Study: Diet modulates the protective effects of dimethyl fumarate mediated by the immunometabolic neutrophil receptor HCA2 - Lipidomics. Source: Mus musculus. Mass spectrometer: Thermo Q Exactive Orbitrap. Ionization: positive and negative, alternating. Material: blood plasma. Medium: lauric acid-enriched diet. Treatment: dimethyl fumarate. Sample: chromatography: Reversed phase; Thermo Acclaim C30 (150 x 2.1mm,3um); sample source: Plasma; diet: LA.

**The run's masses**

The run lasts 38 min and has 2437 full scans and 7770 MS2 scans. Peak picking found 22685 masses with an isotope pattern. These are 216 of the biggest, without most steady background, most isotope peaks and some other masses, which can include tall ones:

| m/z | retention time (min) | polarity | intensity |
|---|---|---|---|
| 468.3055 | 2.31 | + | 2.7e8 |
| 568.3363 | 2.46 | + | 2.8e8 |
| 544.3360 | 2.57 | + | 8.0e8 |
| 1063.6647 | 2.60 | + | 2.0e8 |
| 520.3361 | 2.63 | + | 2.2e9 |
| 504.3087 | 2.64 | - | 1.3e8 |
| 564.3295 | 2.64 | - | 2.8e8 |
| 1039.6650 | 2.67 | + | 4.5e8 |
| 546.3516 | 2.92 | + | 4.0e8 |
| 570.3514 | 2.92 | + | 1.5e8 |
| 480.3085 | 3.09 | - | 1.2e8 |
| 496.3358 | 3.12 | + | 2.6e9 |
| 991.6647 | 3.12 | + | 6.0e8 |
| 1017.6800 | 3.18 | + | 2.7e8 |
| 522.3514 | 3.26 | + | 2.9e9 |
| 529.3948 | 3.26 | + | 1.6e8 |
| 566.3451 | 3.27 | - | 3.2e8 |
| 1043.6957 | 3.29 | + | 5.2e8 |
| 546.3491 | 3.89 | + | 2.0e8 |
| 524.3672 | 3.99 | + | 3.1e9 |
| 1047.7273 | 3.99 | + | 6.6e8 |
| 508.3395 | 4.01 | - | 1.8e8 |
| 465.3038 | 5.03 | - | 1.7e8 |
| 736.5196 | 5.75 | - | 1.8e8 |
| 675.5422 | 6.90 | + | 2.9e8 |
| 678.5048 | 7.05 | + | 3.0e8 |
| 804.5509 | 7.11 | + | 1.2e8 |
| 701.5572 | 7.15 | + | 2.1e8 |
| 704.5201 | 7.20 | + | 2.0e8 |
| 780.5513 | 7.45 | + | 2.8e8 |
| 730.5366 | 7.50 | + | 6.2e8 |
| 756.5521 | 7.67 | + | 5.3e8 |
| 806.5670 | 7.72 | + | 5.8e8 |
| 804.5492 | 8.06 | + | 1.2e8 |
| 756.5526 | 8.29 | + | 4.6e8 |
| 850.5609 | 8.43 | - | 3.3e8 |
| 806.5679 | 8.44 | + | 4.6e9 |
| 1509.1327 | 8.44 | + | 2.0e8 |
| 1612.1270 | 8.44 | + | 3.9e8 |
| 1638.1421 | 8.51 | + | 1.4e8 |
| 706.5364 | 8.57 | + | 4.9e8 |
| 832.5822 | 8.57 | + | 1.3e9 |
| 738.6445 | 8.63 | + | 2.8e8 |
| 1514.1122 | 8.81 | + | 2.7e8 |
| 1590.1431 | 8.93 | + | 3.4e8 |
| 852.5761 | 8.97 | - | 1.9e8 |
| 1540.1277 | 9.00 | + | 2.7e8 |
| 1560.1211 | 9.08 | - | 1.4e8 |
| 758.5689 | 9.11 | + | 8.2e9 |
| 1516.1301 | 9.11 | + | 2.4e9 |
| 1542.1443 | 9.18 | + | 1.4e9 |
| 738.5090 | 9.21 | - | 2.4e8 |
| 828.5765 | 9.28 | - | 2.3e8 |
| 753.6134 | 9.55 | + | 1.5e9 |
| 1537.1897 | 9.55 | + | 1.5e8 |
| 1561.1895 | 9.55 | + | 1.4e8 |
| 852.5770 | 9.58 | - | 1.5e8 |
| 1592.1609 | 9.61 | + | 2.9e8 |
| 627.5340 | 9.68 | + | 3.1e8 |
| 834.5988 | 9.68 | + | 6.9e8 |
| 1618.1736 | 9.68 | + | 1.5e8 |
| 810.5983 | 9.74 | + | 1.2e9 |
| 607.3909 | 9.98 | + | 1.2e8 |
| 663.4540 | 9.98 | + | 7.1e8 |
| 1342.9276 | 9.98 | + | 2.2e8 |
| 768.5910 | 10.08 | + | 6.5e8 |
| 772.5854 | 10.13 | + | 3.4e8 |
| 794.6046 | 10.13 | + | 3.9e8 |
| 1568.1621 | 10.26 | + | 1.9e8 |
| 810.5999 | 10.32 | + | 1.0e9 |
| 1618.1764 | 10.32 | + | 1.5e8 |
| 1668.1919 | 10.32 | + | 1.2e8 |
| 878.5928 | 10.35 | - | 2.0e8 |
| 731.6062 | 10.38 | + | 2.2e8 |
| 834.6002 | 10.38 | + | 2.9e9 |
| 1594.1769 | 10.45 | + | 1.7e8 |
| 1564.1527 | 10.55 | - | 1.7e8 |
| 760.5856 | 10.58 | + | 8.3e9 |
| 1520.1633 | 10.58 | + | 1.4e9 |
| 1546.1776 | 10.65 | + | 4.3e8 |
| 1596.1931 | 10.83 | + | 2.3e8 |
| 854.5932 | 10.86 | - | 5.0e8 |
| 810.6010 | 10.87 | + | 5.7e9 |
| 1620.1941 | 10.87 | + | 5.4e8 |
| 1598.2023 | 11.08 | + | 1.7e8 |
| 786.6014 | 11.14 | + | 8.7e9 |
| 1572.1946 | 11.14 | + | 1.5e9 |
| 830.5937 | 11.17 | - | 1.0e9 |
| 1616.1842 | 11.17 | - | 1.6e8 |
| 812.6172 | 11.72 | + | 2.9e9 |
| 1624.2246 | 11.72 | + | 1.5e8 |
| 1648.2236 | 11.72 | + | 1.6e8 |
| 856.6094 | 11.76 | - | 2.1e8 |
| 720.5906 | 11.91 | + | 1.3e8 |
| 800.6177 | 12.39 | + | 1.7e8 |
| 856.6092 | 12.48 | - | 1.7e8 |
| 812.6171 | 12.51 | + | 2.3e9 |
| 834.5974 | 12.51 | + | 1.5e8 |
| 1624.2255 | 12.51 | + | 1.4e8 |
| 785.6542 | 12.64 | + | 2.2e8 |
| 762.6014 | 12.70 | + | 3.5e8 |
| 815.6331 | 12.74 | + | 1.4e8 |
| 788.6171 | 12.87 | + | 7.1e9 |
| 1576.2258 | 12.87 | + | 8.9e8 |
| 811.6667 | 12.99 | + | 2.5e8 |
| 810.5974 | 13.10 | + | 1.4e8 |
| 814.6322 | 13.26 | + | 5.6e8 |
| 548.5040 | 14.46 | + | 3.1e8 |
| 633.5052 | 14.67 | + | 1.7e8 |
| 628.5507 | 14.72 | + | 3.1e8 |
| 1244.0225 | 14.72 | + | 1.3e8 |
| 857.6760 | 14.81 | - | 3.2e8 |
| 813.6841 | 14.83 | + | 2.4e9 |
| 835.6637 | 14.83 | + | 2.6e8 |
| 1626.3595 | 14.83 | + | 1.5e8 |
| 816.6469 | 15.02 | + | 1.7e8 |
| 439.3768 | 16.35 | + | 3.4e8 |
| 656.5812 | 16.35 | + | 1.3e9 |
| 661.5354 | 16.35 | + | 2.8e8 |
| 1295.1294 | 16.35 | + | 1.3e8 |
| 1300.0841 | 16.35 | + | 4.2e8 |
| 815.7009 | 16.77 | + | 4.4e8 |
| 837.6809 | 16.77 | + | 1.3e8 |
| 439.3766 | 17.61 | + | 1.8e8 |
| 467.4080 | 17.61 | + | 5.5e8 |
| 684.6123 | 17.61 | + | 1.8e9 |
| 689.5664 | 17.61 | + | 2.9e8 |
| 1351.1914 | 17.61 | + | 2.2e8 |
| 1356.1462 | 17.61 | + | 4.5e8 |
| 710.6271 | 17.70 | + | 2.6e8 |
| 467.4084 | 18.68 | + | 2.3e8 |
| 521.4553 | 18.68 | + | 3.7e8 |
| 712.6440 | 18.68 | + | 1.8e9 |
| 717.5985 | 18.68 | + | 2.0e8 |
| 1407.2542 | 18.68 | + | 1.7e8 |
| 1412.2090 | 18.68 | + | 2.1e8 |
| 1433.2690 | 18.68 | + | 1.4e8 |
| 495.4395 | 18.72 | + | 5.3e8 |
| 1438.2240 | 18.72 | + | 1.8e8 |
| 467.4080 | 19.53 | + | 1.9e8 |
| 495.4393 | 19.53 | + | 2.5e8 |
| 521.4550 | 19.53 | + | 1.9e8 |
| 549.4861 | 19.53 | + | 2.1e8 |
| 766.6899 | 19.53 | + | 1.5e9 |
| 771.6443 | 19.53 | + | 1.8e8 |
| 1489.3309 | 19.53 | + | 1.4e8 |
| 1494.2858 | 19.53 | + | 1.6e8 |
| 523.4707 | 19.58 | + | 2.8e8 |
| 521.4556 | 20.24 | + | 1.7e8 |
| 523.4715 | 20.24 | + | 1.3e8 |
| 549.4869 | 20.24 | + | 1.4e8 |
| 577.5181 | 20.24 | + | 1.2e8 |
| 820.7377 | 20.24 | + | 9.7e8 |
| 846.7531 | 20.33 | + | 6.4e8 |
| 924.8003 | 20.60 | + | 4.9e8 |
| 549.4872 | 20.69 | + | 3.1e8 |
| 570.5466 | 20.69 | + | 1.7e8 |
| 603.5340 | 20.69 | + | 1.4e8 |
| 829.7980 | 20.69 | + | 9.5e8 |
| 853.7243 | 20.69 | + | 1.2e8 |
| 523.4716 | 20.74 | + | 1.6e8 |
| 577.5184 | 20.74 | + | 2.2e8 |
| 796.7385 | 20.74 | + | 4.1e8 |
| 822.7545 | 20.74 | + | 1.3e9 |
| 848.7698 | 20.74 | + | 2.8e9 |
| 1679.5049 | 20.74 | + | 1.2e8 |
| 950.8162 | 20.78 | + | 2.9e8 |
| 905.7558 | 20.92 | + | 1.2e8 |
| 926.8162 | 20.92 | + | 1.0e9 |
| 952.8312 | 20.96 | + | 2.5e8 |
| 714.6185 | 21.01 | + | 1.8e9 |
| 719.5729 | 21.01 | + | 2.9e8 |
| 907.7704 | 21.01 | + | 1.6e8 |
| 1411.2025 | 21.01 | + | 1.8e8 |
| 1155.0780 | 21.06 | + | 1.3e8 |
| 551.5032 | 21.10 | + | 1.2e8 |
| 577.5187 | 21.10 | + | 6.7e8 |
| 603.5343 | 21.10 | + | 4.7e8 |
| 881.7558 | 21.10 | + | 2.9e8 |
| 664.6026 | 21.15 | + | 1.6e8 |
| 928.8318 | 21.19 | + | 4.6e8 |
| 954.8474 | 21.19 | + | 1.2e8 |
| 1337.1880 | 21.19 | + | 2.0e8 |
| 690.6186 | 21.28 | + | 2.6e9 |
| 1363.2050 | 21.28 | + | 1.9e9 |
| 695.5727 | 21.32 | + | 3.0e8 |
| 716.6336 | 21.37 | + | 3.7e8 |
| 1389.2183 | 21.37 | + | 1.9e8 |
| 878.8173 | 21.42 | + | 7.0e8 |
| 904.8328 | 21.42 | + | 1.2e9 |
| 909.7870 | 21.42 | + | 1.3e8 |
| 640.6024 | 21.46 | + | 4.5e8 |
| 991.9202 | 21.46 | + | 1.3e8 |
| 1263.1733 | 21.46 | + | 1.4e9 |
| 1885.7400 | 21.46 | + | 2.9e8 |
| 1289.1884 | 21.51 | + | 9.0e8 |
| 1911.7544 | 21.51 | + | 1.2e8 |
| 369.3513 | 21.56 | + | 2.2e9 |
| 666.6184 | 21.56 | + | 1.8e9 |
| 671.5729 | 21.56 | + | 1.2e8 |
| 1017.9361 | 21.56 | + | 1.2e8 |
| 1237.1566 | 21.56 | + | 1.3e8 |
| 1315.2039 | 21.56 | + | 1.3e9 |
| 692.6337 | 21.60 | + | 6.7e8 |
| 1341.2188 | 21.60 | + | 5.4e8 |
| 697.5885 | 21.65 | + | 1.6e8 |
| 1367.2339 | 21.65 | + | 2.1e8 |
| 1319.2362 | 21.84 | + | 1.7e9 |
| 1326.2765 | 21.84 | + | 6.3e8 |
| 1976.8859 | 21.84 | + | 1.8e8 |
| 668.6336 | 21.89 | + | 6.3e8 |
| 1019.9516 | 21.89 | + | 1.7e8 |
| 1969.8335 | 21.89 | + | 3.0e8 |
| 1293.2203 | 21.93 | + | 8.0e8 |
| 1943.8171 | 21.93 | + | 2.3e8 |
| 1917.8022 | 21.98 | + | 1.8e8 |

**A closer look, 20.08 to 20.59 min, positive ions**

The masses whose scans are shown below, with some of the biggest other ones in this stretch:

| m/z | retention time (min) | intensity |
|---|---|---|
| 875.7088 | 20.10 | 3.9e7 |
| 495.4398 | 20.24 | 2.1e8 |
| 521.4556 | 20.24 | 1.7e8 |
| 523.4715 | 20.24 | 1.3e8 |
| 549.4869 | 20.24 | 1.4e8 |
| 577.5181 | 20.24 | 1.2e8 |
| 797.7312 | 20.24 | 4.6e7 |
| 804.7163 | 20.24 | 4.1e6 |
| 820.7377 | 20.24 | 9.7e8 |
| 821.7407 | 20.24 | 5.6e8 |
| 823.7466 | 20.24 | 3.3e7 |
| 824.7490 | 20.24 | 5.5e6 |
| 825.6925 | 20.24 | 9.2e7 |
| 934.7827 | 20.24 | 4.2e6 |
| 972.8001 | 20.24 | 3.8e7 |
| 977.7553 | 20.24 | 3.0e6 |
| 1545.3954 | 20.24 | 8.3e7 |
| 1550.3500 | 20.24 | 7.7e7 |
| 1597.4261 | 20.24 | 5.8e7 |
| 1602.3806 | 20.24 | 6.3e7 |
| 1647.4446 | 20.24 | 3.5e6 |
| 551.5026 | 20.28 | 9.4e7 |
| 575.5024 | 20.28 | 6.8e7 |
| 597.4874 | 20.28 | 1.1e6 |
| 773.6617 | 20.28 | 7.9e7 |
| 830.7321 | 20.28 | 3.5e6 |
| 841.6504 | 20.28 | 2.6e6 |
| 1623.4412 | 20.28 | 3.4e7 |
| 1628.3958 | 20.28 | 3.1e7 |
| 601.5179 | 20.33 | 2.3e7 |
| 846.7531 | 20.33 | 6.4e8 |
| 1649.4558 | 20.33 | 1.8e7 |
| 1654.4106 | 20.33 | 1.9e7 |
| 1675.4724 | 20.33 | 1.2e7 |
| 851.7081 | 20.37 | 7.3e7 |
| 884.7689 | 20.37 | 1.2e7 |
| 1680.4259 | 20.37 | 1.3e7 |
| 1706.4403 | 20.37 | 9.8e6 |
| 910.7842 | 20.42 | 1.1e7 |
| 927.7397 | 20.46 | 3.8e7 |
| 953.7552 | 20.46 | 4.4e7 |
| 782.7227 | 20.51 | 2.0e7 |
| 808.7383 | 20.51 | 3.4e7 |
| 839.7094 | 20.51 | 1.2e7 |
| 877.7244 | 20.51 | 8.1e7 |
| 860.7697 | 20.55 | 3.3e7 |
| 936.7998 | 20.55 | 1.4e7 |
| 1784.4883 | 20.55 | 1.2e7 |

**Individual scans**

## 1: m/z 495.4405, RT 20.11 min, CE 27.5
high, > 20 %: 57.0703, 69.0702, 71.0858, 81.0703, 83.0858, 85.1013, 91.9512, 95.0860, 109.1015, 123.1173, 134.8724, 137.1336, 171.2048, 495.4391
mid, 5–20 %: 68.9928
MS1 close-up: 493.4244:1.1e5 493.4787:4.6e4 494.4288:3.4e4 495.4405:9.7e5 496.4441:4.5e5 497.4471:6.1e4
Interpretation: Tentative composition C31H59O4+.

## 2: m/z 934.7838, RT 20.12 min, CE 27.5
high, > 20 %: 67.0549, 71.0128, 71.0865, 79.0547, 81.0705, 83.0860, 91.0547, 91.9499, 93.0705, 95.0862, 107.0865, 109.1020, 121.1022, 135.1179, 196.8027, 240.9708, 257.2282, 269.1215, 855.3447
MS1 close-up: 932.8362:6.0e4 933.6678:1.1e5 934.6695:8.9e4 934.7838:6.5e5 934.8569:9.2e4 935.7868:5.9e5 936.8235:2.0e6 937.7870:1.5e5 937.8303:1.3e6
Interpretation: Tentative composition C60H104NO6+.

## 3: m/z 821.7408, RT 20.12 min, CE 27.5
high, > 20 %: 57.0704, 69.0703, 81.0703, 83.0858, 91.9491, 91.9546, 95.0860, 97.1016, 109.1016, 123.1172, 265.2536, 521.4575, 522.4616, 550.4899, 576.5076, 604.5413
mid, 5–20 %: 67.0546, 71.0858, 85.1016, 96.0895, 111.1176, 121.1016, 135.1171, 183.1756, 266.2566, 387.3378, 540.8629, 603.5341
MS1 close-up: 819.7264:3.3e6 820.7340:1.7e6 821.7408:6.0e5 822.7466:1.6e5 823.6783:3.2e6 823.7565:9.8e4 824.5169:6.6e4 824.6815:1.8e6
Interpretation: Composition C51H98NO6+; not identified further. Class: Glycerolipids. The selected precursor is its M+1 isotope peak.

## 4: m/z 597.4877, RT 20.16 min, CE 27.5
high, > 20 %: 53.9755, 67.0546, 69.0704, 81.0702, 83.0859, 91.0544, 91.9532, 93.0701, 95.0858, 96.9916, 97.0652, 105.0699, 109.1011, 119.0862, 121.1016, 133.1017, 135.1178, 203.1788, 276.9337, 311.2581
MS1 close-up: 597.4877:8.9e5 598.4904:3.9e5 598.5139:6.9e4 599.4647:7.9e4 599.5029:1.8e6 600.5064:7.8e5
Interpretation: Small ions: 121.1016 C9H13+, 119.0862 C9H11+, 83.0859 C6H11+, 81.0702 C6H9+, 69.0704 C5H9+. Formula: undetermined. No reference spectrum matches.

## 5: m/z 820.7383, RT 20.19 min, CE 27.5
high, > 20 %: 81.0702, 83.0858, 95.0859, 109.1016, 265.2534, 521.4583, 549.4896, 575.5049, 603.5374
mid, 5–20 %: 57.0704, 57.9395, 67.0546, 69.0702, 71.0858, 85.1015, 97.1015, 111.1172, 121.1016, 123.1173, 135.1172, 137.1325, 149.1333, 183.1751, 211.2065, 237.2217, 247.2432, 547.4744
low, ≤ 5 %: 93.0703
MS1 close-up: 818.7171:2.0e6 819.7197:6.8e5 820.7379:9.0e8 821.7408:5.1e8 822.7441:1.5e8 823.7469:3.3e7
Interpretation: Lipid: TG 48:2 (C51H94O6, [M+NH4]+).

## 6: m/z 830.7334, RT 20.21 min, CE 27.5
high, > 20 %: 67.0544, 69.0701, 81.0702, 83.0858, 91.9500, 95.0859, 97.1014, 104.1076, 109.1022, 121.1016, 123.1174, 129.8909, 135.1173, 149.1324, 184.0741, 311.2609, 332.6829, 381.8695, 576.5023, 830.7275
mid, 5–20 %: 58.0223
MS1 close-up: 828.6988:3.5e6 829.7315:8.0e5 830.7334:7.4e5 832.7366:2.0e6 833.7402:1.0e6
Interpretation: Small ions: 121.1016 C9H13+, 95.0859 C7H11+, 83.0858 C6H11+, 81.0702 C6H9+, 69.0701 C5H9+. Formula: undetermined. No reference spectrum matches.

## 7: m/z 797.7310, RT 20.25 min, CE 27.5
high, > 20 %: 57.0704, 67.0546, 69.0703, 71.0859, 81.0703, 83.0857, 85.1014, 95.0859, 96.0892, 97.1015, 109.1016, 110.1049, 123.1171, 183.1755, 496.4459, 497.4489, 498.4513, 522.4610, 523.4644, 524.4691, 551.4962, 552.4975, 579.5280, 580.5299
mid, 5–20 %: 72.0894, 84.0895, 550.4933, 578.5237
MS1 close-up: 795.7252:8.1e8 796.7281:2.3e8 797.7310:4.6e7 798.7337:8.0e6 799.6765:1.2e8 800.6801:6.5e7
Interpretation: Tentative composition C48H97N2O6+. Another ion of the same compound would help confirm this.

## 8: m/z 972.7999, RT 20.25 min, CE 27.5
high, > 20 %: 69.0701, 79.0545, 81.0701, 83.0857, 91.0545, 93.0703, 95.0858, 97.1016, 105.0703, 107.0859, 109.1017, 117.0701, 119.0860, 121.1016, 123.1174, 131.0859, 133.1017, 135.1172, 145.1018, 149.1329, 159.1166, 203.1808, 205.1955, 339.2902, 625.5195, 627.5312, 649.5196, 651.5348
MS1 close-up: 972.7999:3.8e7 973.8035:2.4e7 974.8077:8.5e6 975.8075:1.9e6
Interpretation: Level 3: TG 60:10 | C63H102O6 | [M+NH4]+.

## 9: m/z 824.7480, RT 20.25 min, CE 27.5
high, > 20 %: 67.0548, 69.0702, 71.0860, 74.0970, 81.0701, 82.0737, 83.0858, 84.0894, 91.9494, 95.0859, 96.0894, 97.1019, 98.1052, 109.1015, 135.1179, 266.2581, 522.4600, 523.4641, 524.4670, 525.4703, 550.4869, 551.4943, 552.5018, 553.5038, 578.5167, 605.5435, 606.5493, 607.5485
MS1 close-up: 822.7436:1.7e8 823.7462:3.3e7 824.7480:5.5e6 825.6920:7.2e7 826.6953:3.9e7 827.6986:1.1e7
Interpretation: Small ions: 109.1015 C8H13+, 95.0859 C7H11+, 83.0858 C6H11+, 71.0860 C5H11+, 69.0702 C5H9+. Formula: undetermined. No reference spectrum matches.

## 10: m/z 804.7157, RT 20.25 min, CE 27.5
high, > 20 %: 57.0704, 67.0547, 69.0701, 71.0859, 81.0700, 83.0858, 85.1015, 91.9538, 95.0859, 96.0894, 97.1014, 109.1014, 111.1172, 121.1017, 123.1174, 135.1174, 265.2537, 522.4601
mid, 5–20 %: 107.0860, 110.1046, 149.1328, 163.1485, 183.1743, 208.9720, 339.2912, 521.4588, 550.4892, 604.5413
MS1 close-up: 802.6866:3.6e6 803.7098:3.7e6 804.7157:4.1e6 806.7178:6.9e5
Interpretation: Tentative composition C51H95O6+.

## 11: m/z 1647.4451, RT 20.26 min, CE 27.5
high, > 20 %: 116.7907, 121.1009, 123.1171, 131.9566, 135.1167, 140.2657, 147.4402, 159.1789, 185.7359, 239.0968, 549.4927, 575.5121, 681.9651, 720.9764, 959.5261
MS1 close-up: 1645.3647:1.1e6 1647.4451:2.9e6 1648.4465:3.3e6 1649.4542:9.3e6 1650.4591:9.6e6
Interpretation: Composition C104H192NO12+; not identified further. Another ion of the same compound would help confirm this. Much of the strong signal is not assigned to this ion.

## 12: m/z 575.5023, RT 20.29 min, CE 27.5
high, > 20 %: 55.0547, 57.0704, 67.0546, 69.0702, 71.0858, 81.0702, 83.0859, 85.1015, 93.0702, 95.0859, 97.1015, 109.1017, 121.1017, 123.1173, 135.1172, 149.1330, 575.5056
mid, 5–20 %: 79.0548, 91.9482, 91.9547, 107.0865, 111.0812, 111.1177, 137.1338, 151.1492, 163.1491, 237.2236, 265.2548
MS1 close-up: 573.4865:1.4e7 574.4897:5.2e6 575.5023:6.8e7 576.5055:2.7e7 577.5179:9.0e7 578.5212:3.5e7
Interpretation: Composition C37H67O4+; not identified further.

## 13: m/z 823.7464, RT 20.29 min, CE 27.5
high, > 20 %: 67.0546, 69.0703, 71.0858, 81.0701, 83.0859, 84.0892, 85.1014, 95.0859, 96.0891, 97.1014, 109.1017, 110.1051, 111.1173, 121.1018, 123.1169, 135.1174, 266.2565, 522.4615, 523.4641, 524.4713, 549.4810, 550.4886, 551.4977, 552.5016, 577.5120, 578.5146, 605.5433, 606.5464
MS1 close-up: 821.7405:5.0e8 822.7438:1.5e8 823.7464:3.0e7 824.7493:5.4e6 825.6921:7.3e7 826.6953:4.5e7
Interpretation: Tentative composition C50H99N2O6+. Another ion of the same compound would help confirm this.

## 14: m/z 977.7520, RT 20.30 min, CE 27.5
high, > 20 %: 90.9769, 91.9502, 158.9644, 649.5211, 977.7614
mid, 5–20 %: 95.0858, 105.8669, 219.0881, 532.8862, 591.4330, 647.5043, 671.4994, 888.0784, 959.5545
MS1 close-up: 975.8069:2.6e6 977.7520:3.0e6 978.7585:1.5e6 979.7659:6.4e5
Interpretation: Appears at about the same time as scan 8, and together they fit one molecule, C63H102O6, as [M+NH4]+ there and [M+Na]+ here. The ion is then C63H102NaO6+.

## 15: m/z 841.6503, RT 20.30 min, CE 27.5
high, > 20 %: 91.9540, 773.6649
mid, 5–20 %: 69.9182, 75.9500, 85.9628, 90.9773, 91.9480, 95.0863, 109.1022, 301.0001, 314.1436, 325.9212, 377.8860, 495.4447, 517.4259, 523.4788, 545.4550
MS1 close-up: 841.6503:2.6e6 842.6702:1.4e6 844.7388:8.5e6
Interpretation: Small ions: 109.1022 C8H13+, 95.0863 C7H11+. Formula: undetermined. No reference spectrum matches.

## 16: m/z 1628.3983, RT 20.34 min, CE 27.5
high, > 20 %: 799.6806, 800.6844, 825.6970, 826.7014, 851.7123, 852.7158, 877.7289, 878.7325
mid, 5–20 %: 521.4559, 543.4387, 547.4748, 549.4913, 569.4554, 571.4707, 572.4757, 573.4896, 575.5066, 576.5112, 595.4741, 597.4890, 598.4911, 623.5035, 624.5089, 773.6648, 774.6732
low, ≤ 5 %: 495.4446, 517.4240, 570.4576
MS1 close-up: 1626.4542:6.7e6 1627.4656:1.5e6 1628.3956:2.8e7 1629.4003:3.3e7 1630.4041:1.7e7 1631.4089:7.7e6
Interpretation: Elutes with scan 5, and the two masses fit one molecule, C51H94O6, as [M+NH4]+ there and [2M+Na]+ here. So this ion is probably C102H188NaO12+.

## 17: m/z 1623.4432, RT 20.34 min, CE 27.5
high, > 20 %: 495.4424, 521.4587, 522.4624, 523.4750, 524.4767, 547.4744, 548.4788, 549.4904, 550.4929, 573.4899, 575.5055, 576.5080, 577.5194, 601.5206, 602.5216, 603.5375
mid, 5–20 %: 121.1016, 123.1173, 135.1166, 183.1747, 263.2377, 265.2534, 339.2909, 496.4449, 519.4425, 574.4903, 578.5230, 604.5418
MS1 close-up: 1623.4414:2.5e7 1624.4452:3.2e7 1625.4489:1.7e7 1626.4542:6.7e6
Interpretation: Elutes with scan 5, and the two masses fit one molecule, C51H94O6, as [M+NH4]+ there and [2M+NH4]+ here. That would make the ion C102H192NO12+.

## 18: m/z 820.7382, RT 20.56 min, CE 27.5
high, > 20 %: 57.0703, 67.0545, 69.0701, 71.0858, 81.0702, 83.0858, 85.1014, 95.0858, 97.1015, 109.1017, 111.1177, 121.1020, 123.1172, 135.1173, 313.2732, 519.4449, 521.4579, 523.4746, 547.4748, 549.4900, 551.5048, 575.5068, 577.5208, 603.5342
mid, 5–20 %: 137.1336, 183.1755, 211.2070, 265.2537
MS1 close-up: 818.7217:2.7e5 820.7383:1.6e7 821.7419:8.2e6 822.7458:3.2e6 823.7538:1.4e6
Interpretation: Level 3: TG 48:2 | C51H94O6 | [M+NH4]+.

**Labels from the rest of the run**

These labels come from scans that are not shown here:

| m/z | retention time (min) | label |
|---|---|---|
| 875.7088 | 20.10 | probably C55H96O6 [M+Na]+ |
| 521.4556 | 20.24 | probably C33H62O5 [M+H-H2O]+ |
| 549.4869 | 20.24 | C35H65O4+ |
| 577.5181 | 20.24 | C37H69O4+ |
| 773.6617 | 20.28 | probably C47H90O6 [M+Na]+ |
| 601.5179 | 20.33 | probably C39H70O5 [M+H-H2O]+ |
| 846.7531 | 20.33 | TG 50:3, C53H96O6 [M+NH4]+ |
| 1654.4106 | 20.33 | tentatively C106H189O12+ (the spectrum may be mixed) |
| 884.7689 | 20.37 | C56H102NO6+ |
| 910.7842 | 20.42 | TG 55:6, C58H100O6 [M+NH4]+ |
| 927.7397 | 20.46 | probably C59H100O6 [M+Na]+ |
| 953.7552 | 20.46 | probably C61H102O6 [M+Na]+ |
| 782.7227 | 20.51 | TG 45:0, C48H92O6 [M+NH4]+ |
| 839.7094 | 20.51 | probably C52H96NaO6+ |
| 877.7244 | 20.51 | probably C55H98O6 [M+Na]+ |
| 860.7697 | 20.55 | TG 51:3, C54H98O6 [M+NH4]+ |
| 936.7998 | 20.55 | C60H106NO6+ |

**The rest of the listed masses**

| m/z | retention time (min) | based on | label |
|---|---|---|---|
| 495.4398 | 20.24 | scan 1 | tentatively C31H59O4+ |
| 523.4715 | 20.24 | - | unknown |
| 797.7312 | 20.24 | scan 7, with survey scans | probably an isotope peak of 794.7224, and not the ion that its scan alone suggests |
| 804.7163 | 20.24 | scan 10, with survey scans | probably an isotope peak of 803.7096 |
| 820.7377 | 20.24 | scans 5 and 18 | TG 48:2, C51H94O6 [M+NH4]+ |
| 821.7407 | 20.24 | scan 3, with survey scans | probably an isotope peak of 820.7377 |
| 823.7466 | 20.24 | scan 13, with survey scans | probably an isotope peak of 820.7377, and not the ion that its scan alone suggests |
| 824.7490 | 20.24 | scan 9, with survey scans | probably an isotope peak of 820.7377 |
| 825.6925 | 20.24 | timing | probably [M+Na]+ of the molecule that gives 820.7377 (TG 48:2) |
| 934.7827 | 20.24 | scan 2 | tentatively C60H104NO6+ |
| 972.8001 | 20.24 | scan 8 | TG 60:10, C63H102O6 [M+NH4]+ |
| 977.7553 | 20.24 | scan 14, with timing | probably [M+Na]+ of the molecule that gives 972.8001 (TG 60:10) |
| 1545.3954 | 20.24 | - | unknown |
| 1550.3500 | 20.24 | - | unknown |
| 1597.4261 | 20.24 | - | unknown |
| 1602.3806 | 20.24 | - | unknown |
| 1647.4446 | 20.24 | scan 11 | probably C104H192NO12+ (the spectrum may be mixed) |
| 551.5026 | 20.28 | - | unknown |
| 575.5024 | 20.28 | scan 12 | C37H67O4+ |
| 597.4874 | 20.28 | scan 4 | unknown |
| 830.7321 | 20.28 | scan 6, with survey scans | probably an isotope peak of 829.7286 |
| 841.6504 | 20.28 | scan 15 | unknown |
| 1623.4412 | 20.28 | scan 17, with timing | probably [2M+NH4]+ of the molecule that gives 820.7377 (TG 48:2) |
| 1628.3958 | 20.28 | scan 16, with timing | probably [2M+Na]+ of the molecule that gives 820.7377 (TG 48:2) |
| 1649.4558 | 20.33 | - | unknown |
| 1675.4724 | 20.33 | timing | probably [2M+NH4]+ of the molecule that gives 846.7531 (TG 50:3) |
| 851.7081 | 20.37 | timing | probably [M+Na]+ of the molecule that gives 846.7531 (TG 50:3) |
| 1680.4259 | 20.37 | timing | probably [2M+Na]+ of the molecule that gives 846.7531 (TG 50:3) |
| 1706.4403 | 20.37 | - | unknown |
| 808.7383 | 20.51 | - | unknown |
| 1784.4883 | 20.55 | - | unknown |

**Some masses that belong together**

- At 20.24 min, 4 masses probably come from one molecule, TG 48:2 (C51H94O6): 820.7377 [M+NH4]+, 825.6925 [M+Na]+, 1628.3958 [2M+Na]+ and 1623.4412 [2M+NH4]+.
- At 20.24 min, 2 masses probably come from one molecule, TG 60:10 (C63H102O6): 972.8001 [M+NH4]+ and 977.7553 [M+Na]+.
- At 20.33 min, 4 masses probably come from one molecule, TG 50:3 (C53H96O6): 846.7531 [M+NH4]+, 851.7081 [M+Na]+, 1680.4259 [2M+Na]+ and 1675.4724 [2M+NH4]+.